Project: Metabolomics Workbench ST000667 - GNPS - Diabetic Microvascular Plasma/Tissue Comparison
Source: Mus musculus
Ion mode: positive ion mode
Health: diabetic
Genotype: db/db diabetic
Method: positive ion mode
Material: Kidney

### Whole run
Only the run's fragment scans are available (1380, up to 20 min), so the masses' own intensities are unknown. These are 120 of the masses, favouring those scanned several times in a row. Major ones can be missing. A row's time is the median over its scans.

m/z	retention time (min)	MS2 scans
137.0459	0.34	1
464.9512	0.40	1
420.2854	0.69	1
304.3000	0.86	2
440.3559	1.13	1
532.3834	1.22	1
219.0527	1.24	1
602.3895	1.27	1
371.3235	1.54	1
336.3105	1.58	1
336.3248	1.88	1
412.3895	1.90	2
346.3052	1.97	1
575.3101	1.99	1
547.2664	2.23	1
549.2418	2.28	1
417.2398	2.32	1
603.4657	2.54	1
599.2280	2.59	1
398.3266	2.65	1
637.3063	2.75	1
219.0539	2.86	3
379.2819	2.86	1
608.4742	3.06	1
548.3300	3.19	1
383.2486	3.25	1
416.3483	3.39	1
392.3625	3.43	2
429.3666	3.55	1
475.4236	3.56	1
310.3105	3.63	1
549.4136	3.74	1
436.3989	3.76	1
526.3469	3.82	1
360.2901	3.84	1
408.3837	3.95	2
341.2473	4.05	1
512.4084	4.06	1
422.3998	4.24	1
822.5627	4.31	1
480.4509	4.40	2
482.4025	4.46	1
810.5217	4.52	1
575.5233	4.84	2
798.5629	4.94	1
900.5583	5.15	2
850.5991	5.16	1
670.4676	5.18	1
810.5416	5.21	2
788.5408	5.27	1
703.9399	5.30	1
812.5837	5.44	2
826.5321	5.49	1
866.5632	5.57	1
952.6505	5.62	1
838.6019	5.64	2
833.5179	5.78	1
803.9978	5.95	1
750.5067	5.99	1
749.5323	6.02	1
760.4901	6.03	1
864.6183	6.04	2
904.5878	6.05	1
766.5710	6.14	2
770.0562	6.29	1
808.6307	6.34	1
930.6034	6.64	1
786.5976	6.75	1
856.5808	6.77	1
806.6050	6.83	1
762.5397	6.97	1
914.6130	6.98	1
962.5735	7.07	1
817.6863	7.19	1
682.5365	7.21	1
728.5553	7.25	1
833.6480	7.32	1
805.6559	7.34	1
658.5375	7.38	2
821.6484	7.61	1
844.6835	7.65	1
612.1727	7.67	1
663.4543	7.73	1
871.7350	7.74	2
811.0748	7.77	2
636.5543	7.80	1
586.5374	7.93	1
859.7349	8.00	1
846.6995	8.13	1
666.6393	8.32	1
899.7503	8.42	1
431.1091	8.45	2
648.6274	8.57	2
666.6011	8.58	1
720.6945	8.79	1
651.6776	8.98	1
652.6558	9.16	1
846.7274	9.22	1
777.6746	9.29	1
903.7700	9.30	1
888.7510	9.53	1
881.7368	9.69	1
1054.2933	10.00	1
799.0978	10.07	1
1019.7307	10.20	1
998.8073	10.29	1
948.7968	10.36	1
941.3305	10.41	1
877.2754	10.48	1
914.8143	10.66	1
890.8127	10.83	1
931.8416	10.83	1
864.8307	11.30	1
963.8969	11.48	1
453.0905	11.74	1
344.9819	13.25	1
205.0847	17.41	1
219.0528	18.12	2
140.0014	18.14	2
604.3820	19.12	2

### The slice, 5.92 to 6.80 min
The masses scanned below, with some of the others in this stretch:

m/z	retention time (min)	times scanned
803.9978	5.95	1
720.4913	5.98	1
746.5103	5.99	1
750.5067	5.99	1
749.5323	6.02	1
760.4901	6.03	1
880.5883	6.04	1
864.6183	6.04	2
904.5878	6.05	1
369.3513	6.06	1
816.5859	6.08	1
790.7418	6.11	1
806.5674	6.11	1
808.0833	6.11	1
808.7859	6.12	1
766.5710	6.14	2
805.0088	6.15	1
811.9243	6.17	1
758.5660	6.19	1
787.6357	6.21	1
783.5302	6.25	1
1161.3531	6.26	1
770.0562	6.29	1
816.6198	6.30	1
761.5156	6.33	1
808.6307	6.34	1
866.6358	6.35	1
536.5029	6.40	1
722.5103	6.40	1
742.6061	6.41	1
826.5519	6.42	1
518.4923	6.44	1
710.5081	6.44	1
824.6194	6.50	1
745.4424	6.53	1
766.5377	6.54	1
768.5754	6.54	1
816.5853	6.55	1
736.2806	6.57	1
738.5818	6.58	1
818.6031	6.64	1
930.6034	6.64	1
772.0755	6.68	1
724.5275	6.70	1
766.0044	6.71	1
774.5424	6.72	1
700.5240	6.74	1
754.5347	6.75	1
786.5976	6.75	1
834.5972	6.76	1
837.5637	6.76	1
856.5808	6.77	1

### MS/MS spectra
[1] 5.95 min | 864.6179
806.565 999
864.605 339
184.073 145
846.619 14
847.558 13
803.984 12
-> A weak lead: Hex2Cer 34:1;O2, C46H87NO13, [M+H]+. The selected precursor is its M+2 isotope peak.

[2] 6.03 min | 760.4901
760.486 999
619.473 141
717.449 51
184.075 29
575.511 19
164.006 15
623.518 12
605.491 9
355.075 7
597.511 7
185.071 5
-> Composition C41H72NNaO8P+; not identified further. Class: Glycerophospholipids.
Peak assignments: m/z 623.518 C38H72O4P+; m/z 717.449 C39H67NaO8P+; m/z 760.486 C41H72NNaO8P+ precursor

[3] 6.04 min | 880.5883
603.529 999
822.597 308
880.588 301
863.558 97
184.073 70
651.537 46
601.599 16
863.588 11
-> Likely formula C45H83O13P ([M+NH4]+, ion C45H87NO13P+). Class: Glycerophospholipids.
Peak assignments: m/z 184.073 C5H15NO4P+; m/z 880.588 C45H87NO13P+ precursor

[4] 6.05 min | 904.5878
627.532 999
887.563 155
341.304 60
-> Likely formula C47H83O13P ([M+NH4]+, ion C47H87NO13P+). Class: Glycerophospholipids.
Peak assignments: m/z 341.304 C21H41O3+; m/z 887.563 C47H84O13P+

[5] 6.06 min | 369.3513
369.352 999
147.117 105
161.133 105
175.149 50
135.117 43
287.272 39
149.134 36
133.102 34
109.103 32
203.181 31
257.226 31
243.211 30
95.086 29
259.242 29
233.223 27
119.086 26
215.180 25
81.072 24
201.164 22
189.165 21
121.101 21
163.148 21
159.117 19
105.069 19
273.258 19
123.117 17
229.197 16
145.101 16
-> Composition C27H45+; not identified further. Class: Steroids and steroid derivatives.
Peak assignments: m/z 95.086 C7H11+; m/z 105.069 C8H9+; m/z 109.103 C8H13+; m/z 119.086 C9H11+; m/z 121.101 C9H13+; m/z 123.117 C9H15+; m/z 133.102 C10H13+; m/z 135.117 C10H15+; m/z 145.101 C11H13+; m/z 147.117 C11H15+; m/z 149.134 C11H17+; m/z 159.117 C12H15+; m/z 161.133 C12H17+; m/z 163.148 C12H19+; m/z 175.149 C13H19+; m/z 189.165 C14H21+; m/z 201.164 C15H21+; m/z 203.181 C15H23+; m/z 215.180 C16H23+; m/z 229.197 C17H25+; m/z 243.211 C18H27+; m/z 257.226 C19H29+; m/z 259.242 C19H31+; m/z 273.258 C20H33+; m/z 287.272 C21H35+; m/z 369.352 C27H45+ precursor

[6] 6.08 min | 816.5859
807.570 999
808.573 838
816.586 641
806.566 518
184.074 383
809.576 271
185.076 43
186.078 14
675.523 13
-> Tentative composition C48H83NO7P+. Some main peaks are unassigned, so the spectrum may be mixed.

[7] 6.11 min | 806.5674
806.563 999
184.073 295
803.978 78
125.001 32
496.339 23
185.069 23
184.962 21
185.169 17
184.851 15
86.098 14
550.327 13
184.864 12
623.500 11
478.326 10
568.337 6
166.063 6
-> Level 3: PC 38:6 | C46H80NO8P | [M+H]+.
Peak assignments: m/z 125.001 C2H6O4P+; m/z 184.073 C5H15NO4P+; m/z 496.339 C24H51NO7P+; m/z 550.327 C30H49NO6P+; m/z 806.563 C46H81NO8P+ precursor

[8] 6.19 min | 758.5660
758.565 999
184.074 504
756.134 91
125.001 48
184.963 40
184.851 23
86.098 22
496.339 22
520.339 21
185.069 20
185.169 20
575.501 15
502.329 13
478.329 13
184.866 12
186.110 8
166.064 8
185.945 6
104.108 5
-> PC 34:2, C42H80NO8P, [M+H]+; phosphatidylcholine by its class-specific fragments.
Peak assignments: m/z 125.001 C2H6O4P+; m/z 184.074 C5H15NO4P+; m/z 496.339 C24H51NO7P+; m/z 520.339 C26H51NO7P+; m/z 758.565 C42H81NO8P+ precursor

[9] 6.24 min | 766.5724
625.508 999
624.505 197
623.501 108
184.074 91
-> Tentative composition C44H81NO7P+.

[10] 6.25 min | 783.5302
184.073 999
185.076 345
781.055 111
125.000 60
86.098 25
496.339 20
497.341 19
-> Probably PC 34:6;O, C42H72NO9P, as [M+NH4]+.
Peak assignments: m/z 125.000 C2H6O4P+; m/z 184.073 C5H15NO4P+

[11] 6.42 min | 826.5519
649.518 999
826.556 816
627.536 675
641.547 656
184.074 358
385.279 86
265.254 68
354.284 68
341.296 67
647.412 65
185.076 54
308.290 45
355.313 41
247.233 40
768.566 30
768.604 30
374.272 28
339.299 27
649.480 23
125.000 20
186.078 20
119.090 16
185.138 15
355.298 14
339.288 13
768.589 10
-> Lipid: PS 39:4 (C45H80NO10P, [M+H]+).
Peak assignments: m/z 265.254 C18H33O+; m/z 627.536 C41H71O4+; m/z 826.556 C45H81NO10P+ precursor

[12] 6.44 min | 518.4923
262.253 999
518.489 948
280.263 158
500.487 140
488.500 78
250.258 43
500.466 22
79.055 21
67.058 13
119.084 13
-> Precursor loses H2O to 500.487. Tentative formulas, best first: C34H64NO2+, score 0.89. If C34H64NO2+: assigned product ions: 500.487 C34H62NO+, 280.263 C18H34NO+, 262.253 C18H32N+.

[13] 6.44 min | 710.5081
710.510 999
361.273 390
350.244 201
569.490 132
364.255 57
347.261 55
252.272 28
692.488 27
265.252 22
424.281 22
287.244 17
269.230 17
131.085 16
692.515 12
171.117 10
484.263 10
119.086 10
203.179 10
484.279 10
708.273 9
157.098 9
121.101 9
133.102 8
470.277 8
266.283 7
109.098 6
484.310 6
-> Tentative composition C40H73NO7P+.
Peak assignments: m/z 131.085 C10H11+; m/z 265.252 C18H33O+; m/z 347.261 C22H35O3+; m/z 350.244 C17H37NO4P+; m/z 361.273 C23H37O3+; m/z 424.281 C20H43NO6P+; m/z 710.510 C40H73NO7P+ precursor

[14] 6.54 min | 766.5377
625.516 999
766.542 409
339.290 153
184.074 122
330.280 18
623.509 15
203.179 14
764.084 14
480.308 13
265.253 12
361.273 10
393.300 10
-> Composition C43H77NO8P+; not identified further.

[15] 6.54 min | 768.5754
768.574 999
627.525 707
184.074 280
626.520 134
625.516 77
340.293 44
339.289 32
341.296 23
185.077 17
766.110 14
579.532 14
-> Tentative composition C40H83NO10P+. A better scan would help confirm this.
Peak assignments: m/z 184.074 C5H15NO4P+; m/z 339.289 C21H39O3+; m/z 625.516 C34H74O7P+; m/z 627.525 C37H71O7+; m/z 768.574 C40H83NO10P+ precursor

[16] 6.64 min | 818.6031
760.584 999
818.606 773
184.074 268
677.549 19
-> A weak lead: PC O-40:7, C48H84NO7P, [M+H]+.
Peak assignments: m/z 184.074 C5H15NO4P+; m/z 760.584 C46H81O6P+•; m/z 818.606 C48H85NO7P+ precursor

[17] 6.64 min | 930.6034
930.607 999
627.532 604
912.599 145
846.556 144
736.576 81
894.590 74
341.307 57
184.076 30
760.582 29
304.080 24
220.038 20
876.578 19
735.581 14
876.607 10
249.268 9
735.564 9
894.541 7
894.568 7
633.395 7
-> Precursor loses H2O to 912.599, 2 H2O to 894.590.

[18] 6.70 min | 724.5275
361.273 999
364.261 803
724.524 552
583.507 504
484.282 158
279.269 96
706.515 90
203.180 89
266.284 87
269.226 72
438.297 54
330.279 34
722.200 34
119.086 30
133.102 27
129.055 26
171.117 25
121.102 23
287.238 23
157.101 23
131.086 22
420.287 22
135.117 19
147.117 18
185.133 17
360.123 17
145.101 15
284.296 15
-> A weak lead: PE O-36:5, C41H74NO7P, [M+H]+.
Peak assignments: m/z 203.180 C15H23+; m/z 266.284 C18H36N+; m/z 269.226 C20H29+; m/z 279.269 C19H35O+; m/z 361.273 C23H37O3+; m/z 364.261 C18H39NO4P+; m/z 438.297 C21H45NO6P+; m/z 484.282 C25H43NO6P+; m/z 583.507 C39H67O3+; m/z 706.515 C41H73NO6P+; m/z 724.524 C41H75NO7P+ precursor

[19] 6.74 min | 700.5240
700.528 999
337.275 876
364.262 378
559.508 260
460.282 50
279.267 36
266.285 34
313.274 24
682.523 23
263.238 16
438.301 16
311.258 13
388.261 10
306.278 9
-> A weak lead: PE O-34:3, C39H74NO7P, [M+H]+.
Peak assignments: m/z 279.267 C19H35O+; m/z 337.275 C21H37O3+; m/z 460.282 C23H43NO6P+; m/z 559.508 C37H67O3+; m/z 700.528 C39H75NO7P+ precursor

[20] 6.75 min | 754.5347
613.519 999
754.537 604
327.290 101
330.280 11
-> Composition C42H77NO8P+; not identified further. Class: Glycerophospholipids.
Peak assignments: m/z 327.290 C20H39O3+; m/z 613.519 C40H69O4+; m/z 754.537 C42H77NO8P+ precursor

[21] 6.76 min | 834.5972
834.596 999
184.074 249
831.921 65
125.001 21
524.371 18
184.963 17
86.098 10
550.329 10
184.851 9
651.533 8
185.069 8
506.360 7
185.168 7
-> Level 3: PC 40:6 | C48H84NO8P | [M+H]+.
Peak assignments: m/z 125.001 C2H6O4P+; m/z 184.074 C5H15NO4P+; m/z 524.371 C26H55NO7P+; m/z 834.596 C48H85NO8P+ precursor

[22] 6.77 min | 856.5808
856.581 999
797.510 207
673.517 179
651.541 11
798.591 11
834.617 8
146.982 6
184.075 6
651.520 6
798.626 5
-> Elutes with scan 21, and the two masses fit one molecule, C48H84NO8P, as [M+H]+ there and [M+Na]+ here. So this ion is probably C48H84NNaO8P+.
Peak assignments: m/z 797.510 C45H75NaO8P+; m/z 856.581 C48H84NNaO8P+ precursor

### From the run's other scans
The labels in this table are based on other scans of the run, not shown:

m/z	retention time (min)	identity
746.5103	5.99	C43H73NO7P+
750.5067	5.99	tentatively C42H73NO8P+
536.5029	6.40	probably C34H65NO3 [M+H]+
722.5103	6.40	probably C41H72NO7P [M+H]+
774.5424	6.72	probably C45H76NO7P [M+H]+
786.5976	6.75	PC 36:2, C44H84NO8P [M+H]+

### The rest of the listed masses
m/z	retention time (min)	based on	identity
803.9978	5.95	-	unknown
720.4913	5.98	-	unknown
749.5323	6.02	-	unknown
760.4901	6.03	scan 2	C41H72NNaO8P+
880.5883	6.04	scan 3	probably C45H83O13P [M+NH4]+
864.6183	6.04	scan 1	perhaps an isotope peak of C46H88NO13+
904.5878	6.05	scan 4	probably C47H83O13P [M+NH4]+
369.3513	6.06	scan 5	C27H45+
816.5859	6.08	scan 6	tentatively C48H83NO7P+ (the spectrum may be mixed)
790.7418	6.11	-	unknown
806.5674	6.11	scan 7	PC 38:6, C46H80NO8P [M+H]+
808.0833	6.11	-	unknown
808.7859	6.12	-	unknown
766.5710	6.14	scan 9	tentatively C44H81NO7P+
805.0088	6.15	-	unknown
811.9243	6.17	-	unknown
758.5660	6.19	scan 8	PC 34:2, C42H80NO8P [M+H]+
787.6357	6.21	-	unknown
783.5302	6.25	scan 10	likely PC 34:6;O, C42H72NO9P [M+NH4]+
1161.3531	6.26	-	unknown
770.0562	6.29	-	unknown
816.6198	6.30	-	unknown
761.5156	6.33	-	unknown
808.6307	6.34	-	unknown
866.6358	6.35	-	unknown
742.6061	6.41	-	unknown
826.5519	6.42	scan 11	PS 39:4, C45H80NO10P [M+H]+
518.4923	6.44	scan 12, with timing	probably [M+H-H2O]+ of the molecule that gives 536.5029 (C34H65NO3)
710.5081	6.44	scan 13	tentatively C40H73NO7P+
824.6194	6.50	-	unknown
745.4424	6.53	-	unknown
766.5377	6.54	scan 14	probably C43H77NO8P+
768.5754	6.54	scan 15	tentatively C40H83NO10P+
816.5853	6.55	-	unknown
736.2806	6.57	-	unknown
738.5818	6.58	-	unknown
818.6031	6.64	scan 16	tentatively PC O-40:7, C48H84NO7P [M+H]+
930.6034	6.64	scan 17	unknown
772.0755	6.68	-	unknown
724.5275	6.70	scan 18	tentatively PE O-36:5, C41H74NO7P [M+H]+
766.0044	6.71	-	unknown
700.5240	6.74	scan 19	tentatively PE O-34:3, C39H74NO7P [M+H]+
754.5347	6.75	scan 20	C42H77NO8P+
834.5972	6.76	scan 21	PC 40:6, C48H84NO8P [M+H]+
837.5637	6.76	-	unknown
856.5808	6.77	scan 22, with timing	probably [M+Na]+ of the molecule that gives 834.5972 (PC 40:6)

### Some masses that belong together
- At 6.40 min, 2 masses probably come from one molecule, C34H65NO3: 536.5029 [M+H]+ and 518.4923 [M+H-H2O]+.
- At 6.76 min, 2 masses probably come from one molecule, PC 40:6 (C48H84NO8P): 834.5972 [M+H]+ and 856.5808 [M+Na]+.